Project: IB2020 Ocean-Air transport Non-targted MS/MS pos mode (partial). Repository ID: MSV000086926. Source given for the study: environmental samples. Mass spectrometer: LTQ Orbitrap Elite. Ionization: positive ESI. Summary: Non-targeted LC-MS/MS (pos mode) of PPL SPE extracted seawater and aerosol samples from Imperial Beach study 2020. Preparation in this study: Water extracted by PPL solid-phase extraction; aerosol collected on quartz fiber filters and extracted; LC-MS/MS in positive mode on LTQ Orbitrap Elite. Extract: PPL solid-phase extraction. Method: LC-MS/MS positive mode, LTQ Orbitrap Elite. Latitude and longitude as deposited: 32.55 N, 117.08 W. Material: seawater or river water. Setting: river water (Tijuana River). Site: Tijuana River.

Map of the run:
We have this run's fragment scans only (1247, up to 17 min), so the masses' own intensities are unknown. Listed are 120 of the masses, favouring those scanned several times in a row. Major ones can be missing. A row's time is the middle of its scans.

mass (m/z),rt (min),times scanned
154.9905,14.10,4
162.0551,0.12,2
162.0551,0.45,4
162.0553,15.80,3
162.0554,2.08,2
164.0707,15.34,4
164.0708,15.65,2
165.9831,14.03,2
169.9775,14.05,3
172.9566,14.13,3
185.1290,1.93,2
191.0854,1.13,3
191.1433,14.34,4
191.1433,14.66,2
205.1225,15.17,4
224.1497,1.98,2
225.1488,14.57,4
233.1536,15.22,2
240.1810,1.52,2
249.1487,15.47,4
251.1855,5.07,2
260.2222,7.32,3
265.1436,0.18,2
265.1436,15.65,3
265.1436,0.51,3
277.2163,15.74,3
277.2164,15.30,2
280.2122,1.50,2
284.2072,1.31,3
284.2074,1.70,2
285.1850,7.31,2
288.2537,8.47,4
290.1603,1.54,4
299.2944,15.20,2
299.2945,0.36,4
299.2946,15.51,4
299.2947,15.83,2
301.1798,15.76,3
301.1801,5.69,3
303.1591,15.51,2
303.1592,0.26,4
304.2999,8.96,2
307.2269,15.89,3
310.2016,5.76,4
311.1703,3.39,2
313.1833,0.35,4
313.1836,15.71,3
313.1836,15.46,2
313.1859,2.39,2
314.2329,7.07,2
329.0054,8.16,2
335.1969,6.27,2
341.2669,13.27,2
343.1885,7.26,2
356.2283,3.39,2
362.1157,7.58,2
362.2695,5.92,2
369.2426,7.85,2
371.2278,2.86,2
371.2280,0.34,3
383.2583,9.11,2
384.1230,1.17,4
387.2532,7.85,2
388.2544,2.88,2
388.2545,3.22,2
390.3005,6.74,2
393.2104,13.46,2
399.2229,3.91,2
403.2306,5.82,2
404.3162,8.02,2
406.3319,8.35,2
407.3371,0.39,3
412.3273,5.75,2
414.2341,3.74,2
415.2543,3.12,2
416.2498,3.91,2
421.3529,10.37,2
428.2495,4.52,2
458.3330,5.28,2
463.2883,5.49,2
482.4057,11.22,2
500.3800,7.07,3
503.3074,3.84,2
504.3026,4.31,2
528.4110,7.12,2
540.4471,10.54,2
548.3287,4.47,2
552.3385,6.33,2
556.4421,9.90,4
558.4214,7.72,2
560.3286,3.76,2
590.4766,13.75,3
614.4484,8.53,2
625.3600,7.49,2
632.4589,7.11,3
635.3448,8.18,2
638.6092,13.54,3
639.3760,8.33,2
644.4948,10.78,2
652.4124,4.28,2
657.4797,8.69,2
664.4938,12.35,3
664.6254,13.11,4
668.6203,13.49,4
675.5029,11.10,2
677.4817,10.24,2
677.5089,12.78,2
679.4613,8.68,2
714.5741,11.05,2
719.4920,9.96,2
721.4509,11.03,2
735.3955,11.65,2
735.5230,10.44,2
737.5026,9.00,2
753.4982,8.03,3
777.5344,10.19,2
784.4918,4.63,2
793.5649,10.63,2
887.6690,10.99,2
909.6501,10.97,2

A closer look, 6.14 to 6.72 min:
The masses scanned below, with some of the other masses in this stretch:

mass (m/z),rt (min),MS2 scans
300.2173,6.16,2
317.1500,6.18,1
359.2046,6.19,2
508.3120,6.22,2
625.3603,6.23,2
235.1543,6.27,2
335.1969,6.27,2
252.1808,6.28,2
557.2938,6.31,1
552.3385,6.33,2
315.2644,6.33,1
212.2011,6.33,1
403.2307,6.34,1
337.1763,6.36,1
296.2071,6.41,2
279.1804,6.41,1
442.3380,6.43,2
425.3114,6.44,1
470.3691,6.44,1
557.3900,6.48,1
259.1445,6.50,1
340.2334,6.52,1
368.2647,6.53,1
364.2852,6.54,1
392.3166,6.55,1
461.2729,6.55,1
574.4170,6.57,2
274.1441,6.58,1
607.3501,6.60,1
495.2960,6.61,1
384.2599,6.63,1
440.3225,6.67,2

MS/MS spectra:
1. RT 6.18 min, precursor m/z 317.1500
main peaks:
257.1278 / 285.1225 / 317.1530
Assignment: Ion C17H21N2O4+, likely [M+H]+ of C17H20N2O4; structure open.

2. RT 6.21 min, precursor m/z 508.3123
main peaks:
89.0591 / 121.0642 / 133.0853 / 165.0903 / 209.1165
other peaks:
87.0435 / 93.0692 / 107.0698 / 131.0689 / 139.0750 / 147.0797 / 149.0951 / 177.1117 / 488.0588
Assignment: [M+NH4]+ of C24H42O10, probably OCCOCCOCCOCCOCCOCCOCCOCCOCCOc1ccccc1.
Structure candidates for C24H42O10 [M+NH4]+, most likely first:
OCCOCCOCCOCCOCCOCCOCCOCCOCCOc1ccccc1 (0.76)
not listed (0.24)

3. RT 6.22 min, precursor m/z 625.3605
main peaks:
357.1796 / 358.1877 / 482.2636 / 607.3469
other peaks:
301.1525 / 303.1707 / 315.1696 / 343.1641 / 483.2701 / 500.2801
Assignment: Ion C34H49N4O7+, likely [M+H]+ of C34H48N4O7; structure open.

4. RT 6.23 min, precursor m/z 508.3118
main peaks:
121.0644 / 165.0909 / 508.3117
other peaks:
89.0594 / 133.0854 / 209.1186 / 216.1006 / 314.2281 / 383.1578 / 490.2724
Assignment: The ion is C24H46NO10+. Class: Phenol ethers.

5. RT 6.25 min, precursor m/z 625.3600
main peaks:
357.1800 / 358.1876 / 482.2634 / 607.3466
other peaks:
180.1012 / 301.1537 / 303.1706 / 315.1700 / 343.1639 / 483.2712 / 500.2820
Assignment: Ion C34H49N4O7+, likely [M+H]+ of C34H48N4O7; structure open. Class: Tetrapyrroles and derivatives.

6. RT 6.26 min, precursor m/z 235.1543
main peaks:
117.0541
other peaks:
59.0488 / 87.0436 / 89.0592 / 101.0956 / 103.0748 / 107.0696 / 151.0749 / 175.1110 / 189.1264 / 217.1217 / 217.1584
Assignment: Tentatively methyl 2-[2-(2-butoxyethoxy)ethoxy]acetate, CCCCOCCOCCOCC(=O)OC or a related isomer (C11H22O5, [M+H]+).
Structure candidates for C11H22O5 [M+H]+, most likely first:
methyl 2-[2-(2-butoxyethoxy)ethoxy]acetate, CCCCOCCOCCOCC(=O)OC (0.38)
not listed (0.62)

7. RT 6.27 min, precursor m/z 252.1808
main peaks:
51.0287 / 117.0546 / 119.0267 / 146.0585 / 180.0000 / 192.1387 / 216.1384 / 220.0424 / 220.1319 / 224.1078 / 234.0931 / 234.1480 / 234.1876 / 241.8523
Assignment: Elutes with scan 6, and the two masses fit one molecule, C11H22O5, as [M+H]+ there and [M+NH4]+ here. That would make the ion C11H26NO5+.

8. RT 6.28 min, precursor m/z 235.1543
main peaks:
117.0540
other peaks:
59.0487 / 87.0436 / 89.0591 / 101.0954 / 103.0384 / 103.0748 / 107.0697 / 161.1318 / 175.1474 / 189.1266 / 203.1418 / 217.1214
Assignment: Tentatively methyl 2-[2-(2-butoxyethoxy)ethoxy]acetate, CCCCOCCOCCOCC(=O)OC or a related isomer (C11H22O5, [M+H]+).
Structure candidates for C11H22O5 [M+H]+, most likely first:
methyl 2-[2-(2-butoxyethoxy)ethoxy]acetate, CCCCOCCOCCOCC(=O)OC (0.38)
not listed (0.62)

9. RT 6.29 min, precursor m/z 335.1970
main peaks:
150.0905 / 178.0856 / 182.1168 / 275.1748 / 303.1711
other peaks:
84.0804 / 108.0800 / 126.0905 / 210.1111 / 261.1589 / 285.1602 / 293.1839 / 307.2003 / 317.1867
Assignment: Ion C18H27N2O4+, likely [M+H]+ of C18H26N2O4; structure open.

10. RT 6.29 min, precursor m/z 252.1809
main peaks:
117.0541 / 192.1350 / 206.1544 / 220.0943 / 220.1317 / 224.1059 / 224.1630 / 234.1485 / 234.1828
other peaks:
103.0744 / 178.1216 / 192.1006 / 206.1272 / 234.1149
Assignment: Appears at about the same time as scan 6, and together they fit one molecule, C11H22O5, as [M+H]+ there and [M+NH4]+ here. That would make the ion C11H26NO5+.

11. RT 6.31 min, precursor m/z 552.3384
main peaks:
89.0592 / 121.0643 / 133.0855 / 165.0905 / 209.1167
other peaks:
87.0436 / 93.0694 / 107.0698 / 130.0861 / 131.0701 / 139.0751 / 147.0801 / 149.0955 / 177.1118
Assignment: [M+NH4]+ of C26H46O11, probably OCCOCCOCCOCCOCCOCCOCCOCCOCCOCCOc1ccccc1.
Structure candidates for C26H46O11 [M+NH4]+, most likely first:
OCCOCCOCCOCCOCCOCCOCCOCCOCCOCCOc1ccccc1 (0.74)
not listed (0.26)

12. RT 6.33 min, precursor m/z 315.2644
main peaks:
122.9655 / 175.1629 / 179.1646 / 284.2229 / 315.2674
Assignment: Ion formula probably C17H35N2O3+. This scan alone may not settle the call.

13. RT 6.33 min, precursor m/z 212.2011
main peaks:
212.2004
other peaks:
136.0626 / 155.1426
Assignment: Ion formula probably C13H26NO+. May be an in-source fragment.

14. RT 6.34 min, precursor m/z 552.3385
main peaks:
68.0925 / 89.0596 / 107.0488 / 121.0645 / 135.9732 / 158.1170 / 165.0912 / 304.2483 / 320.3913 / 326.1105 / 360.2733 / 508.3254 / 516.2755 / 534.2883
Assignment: Ion formula probably C26H50NO11+.

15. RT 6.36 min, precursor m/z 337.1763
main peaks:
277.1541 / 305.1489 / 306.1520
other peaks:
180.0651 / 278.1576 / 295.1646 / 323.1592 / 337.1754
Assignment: Ion formula probably C17H25N2O5+.

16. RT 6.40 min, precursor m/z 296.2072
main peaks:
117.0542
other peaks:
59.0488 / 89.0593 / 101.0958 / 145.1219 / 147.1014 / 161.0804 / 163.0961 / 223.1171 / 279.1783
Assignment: Tentatively methyl 2-[2-[2-(2-butoxyethoxy)ethoxy]ethoxy]acetate, CCCCOCCOCCOCCOCC(=O)OC (C13H26O6, [M+NH4]+).
Structure candidates for C13H26O6 [M+NH4]+, most likely first:
methyl 2-[2-[2-(2-butoxyethoxy)ethoxy]ethoxy]acetate, CCCCOCCOCCOCCOCC(=O)OC (0.66)
not listed (0.34)

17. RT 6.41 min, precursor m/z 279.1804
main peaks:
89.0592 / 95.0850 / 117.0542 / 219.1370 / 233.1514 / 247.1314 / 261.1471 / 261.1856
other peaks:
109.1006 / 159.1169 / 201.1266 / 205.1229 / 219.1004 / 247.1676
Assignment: Appears at about the same time as scan 16, and together they fit one molecule, C13H26O6, as [M+NH4]+ there and [M+H]+ here. So this ion is probably C13H27O6+.
Structure candidates for C13H26O6 [M+H]+, most likely first:
methyl 2-[2-[2-(2-butoxyethoxy)ethoxy]ethoxy]acetate, CCCCOCCOCCOCCOCC(=O)OC (0.47)
CCCCOCCOCCOCCOC(=O)COC (in silico) (0.03)
not listed (0.50)

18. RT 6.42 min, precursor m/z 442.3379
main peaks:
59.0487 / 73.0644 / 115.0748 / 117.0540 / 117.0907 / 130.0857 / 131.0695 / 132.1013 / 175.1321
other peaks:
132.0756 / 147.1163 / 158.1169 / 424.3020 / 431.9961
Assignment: Ion formula probably C21H48NO8+.

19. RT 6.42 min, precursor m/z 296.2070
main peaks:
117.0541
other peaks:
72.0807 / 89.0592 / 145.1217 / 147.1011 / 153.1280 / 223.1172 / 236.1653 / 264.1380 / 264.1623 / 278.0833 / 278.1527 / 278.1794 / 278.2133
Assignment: Tentatively methyl 2-[2-[2-(2-butoxyethoxy)ethoxy]ethoxy]acetate, CCCCOCCOCCOCCOCC(=O)OC (C13H26O6, [M+NH4]+).
Structure candidates for C13H26O6 [M+NH4]+, most likely first:
methyl 2-[2-[2-(2-butoxyethoxy)ethoxy]ethoxy]acetate, CCCCOCCOCCOCCOCC(=O)OC (0.60)
not listed (0.40)

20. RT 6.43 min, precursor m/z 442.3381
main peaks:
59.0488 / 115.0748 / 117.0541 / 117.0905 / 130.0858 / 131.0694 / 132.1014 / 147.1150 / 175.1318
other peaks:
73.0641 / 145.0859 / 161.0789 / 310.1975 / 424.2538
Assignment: Ion formula probably C21H48NO8+.

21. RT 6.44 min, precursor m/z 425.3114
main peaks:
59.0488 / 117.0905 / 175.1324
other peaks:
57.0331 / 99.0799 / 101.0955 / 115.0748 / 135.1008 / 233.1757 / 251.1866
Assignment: Putatively PPG (7) (C21H44O8, [M+H]+): CC(O)COC(C)COC(C)COC(C)COC(C)COC(C)COC(C)CO

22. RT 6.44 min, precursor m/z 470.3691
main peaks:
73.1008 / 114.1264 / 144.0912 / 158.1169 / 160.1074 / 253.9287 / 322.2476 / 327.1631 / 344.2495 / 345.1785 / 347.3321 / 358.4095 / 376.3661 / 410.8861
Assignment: The ion is C23H52NO8+. This scan alone may not settle the call.

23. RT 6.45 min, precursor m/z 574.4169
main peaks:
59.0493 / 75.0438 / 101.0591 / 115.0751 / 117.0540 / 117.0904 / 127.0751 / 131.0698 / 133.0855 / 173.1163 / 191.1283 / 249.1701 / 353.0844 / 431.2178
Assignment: Ion C27H60NO11+, likely [M+NH4]+ of C27H56O11; structure open. Class: Organooxygen compounds. This scan alone may not settle the call.
Structure candidates for C27H56O11 [M+NH4]+, most likely first:
CCCCCCCOCCOCCOCCOCCOCCOCCOCCOCCOCCOCCO (0.13)
CCCCCCOCCOCCOCCOCCOCCOCCOCCOCCOCCOCCOC (0.03)
not listed (0.84)

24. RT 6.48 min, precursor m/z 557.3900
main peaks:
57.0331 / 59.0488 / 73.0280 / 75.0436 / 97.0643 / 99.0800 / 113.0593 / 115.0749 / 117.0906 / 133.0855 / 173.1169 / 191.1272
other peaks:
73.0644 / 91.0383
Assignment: Ion C27H57O11+, likely [M+H]+ of C27H56O11; structure open.

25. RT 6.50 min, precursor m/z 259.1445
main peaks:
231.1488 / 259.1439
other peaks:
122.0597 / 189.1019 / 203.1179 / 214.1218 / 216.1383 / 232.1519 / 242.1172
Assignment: The ion is C15H19N2O2+.

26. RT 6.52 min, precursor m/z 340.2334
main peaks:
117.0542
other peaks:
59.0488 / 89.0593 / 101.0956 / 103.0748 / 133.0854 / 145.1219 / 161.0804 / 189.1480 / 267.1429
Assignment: [M+NH4]+ of C15H30O7, probably CCCCOCCOCCOCCOCCOCC(=O)OC. Class: Carboxylic acids and derivatives.
Structure candidates for C15H30O7 [M+NH4]+, most likely first:
CCCCOCCOCCOCCOCCOCC(=O)OC (0.73)
not listed (0.27)

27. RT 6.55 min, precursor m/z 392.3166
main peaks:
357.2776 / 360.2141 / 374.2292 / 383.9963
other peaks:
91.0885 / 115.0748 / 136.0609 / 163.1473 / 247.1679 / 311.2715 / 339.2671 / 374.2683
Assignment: The ion is C24H42NO3+. Class: Steroids and steroid derivatives.

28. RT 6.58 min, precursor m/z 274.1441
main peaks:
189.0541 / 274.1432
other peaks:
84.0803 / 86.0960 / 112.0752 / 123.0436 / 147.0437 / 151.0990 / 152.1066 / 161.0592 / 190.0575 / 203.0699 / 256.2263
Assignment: Tentatively O=C(C=CC=Cc1ccc(O)c(O)c1)N1CCCCC1 (C16H19NO3, [M+H]+).
Structure candidates for C16H19NO3 [M+H]+, most likely first:
O=C(C=CC=Cc1ccc(O)c(O)c1)N1CCCCC1 (0.65)
not listed (0.35)

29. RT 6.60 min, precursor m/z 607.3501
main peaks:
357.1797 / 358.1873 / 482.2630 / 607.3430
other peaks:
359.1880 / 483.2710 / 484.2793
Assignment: Ion formula probably C34H47N4O6+.
Structure candidates for C34H46N4O6 [M+H]+, most likely first:
CCC1=C(C)C(Cc2[nH]c(C=C3N=C(CC4NC(=O)C(C)C4CC)C(C)=C3CCC(=O)O)c(CCC(=O)OC)c2C)NC1=O (in silico) (0.14)
CCC1=C(C)C(Cc2[nH]c(C=C3N=C(CC4NC(=O)C(C)C4CC)C(C)=C3CCC(=O)OC)c(CCC(=O)O)c2C)NC1=O (in silico) (0.03)
not listed (0.83)

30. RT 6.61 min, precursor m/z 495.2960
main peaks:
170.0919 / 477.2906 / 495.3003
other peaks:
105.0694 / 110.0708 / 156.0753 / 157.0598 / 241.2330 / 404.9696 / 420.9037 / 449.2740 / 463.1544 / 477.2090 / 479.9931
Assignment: Low-mass fragments fit 170.0919 C7H12N3O2+, 157.0598 C6H9N2O3+, 110.0708 C5H8N3+, 105.0694 C8H9+.

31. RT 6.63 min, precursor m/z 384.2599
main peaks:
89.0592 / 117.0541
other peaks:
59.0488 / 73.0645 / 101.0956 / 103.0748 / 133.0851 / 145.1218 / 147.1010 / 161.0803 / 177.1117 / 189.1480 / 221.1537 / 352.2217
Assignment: [M+NH4]+ of C17H34O8, probably CCCCOCCOCCOCCOCCOCCOCC(=O)OC.
Structure candidates for C17H34O8 [M+NH4]+, most likely first:
CCCCOCCOCCOCCOCCOCCOCC(=O)OC (0.74)
not listed (0.26)

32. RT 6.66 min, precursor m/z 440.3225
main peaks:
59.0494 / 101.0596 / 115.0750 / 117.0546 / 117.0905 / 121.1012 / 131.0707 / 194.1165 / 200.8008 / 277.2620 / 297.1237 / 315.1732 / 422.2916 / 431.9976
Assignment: Ion C21H46NO8+, likely [M+NH4]+ of C21H42O8; structure open. Class: Organooxygen compounds. This scan alone may not settle the call.
Structure candidates for C21H42O8 [M+NH4]+, most likely first:
CC(O)COC(C)COC(C)COC(C)COC(C)COC(C)COCC1CO1 (in silico) (0.11)
not listed (0.89)

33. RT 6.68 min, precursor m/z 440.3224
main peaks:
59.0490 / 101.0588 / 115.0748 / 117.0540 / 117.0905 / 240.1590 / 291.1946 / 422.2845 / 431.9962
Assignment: Ion formula probably C21H46NO8+.

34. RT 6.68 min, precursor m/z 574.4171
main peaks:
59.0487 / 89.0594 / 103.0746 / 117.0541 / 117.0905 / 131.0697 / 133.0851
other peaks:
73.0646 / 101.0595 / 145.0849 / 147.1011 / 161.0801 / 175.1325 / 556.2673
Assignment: Ion C27H60NO11+, likely [M+NH4]+ of C27H56O11; structure open.

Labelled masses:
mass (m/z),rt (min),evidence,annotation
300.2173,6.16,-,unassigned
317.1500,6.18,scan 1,probably C17H20N2O4 [M+H]+
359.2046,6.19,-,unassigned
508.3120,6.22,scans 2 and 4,"likely OCCOCCOCCOCCOCCOCCOCCOCCOCCOc1ccccc1, C24H42O10 [M+NH4]+, usually a lab contaminant"
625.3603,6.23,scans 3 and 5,probably C34H48N4O7 [M+H]+
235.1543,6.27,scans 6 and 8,"tentatively methyl 2-[2-(2-butoxyethoxy)ethoxy]acetate or an isomer, C11H22O5 [M+H]+, usually a lab contaminant"
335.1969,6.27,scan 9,probably C18H26N2O4 [M+H]+
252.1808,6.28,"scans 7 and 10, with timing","probably [M+NH4]+ of the molecule that gives 235.1543 (tentatively methyl 2-[2-(2-butoxyethoxy)ethoxy]acetate or an isomer), usually a lab contaminant"
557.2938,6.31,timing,"probably [M+Na]+ of the molecule that gives 552.3385 (likely OCCOCCOCCOCCOCCOCCOCCOCCOCCOCCOc1ccccc1), usually a lab contaminant"
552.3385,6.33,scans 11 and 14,"likely OCCOCCOCCOCCOCCOCCOCCOCCOCCOCCOc1ccccc1, C26H46O11 [M+NH4]+, usually a lab contaminant"
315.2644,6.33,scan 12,tentatively C17H35N2O3+
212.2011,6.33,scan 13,tentatively C13H26NO+
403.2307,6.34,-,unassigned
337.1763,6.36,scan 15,tentatively C17H25N2O5+
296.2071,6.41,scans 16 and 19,"tentatively methyl 2-[2-[2-(2-butoxyethoxy)ethoxy]ethoxy]acetate, C13H26O6 [M+NH4]+, usually a lab contaminant"
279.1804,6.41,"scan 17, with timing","probably [M+H]+ of the molecule that gives 296.2071 (C13H26O6), usually a lab contaminant"
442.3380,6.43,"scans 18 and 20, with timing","probably [M+NH4]+ of the molecule that gives 425.3114 (putatively PPG (7)), usually a lab contaminant"
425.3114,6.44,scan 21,"putatively PPG (7), C21H44O8 [M+H]+, usually a lab contaminant"
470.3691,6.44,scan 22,probably C23H52NO8+
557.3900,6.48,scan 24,probably C27H56O11 [M+H]+
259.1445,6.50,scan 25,C15H19N2O2+
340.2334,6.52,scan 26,"likely CCCCOCCOCCOCCOCCOCC(=O)OC, C15H30O7 [M+NH4]+, usually a lab contaminant"
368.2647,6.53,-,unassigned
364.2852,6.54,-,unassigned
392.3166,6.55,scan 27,C24H42NO3+
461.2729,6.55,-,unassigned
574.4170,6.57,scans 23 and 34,probably C27H56O11 [M+NH4]+
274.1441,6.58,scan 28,"tentatively O=C(C=CC=Cc1ccc(O)c(O)c1)N1CCCCC1, C16H19NO3 [M+H]+"
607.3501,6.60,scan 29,tentatively C34H47N4O6+
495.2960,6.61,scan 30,unassigned
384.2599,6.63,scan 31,"likely CCCCOCCOCCOCCOCCOCCOCC(=O)OC, C17H34O8 [M+NH4]+, usually a lab contaminant"
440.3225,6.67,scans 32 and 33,probably C21H42O8 [M+NH4]+

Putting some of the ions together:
- At 6.27 min, 2 masses probably come from one molecule, tentatively methyl 2-[2-(2-butoxyethoxy)ethoxy]acetate or an isomer (C11H22O5), usually a lab contaminant: 235.1543 [M+H]+ and 252.1808 [M+NH4]+.
- At 6.33 min, 2 masses probably come from one molecule, likely OCCOCCOCCOCCOCCOCCOCCOCCOCCOCCOc1ccccc1 (C26H46O11), usually a lab contaminant: 552.3385 [M+NH4]+ and 557.2938 [M+Na]+.
- At 6.41 min, 2 masses probably come from one molecule, tentatively methyl 2-[2-[2-(2-butoxyethoxy)ethoxy]ethoxy]acetate (C13H26O6), usually a lab contaminant: 296.2071 [M+NH4]+ and 279.1804 [M+H]+.
- At 6.44 min, 2 masses probably come from one molecule, putatively PPG (7) (C21H44O8), usually a lab contaminant: 425.3114 [M+H]+ and 442.3380 [M+NH4]+.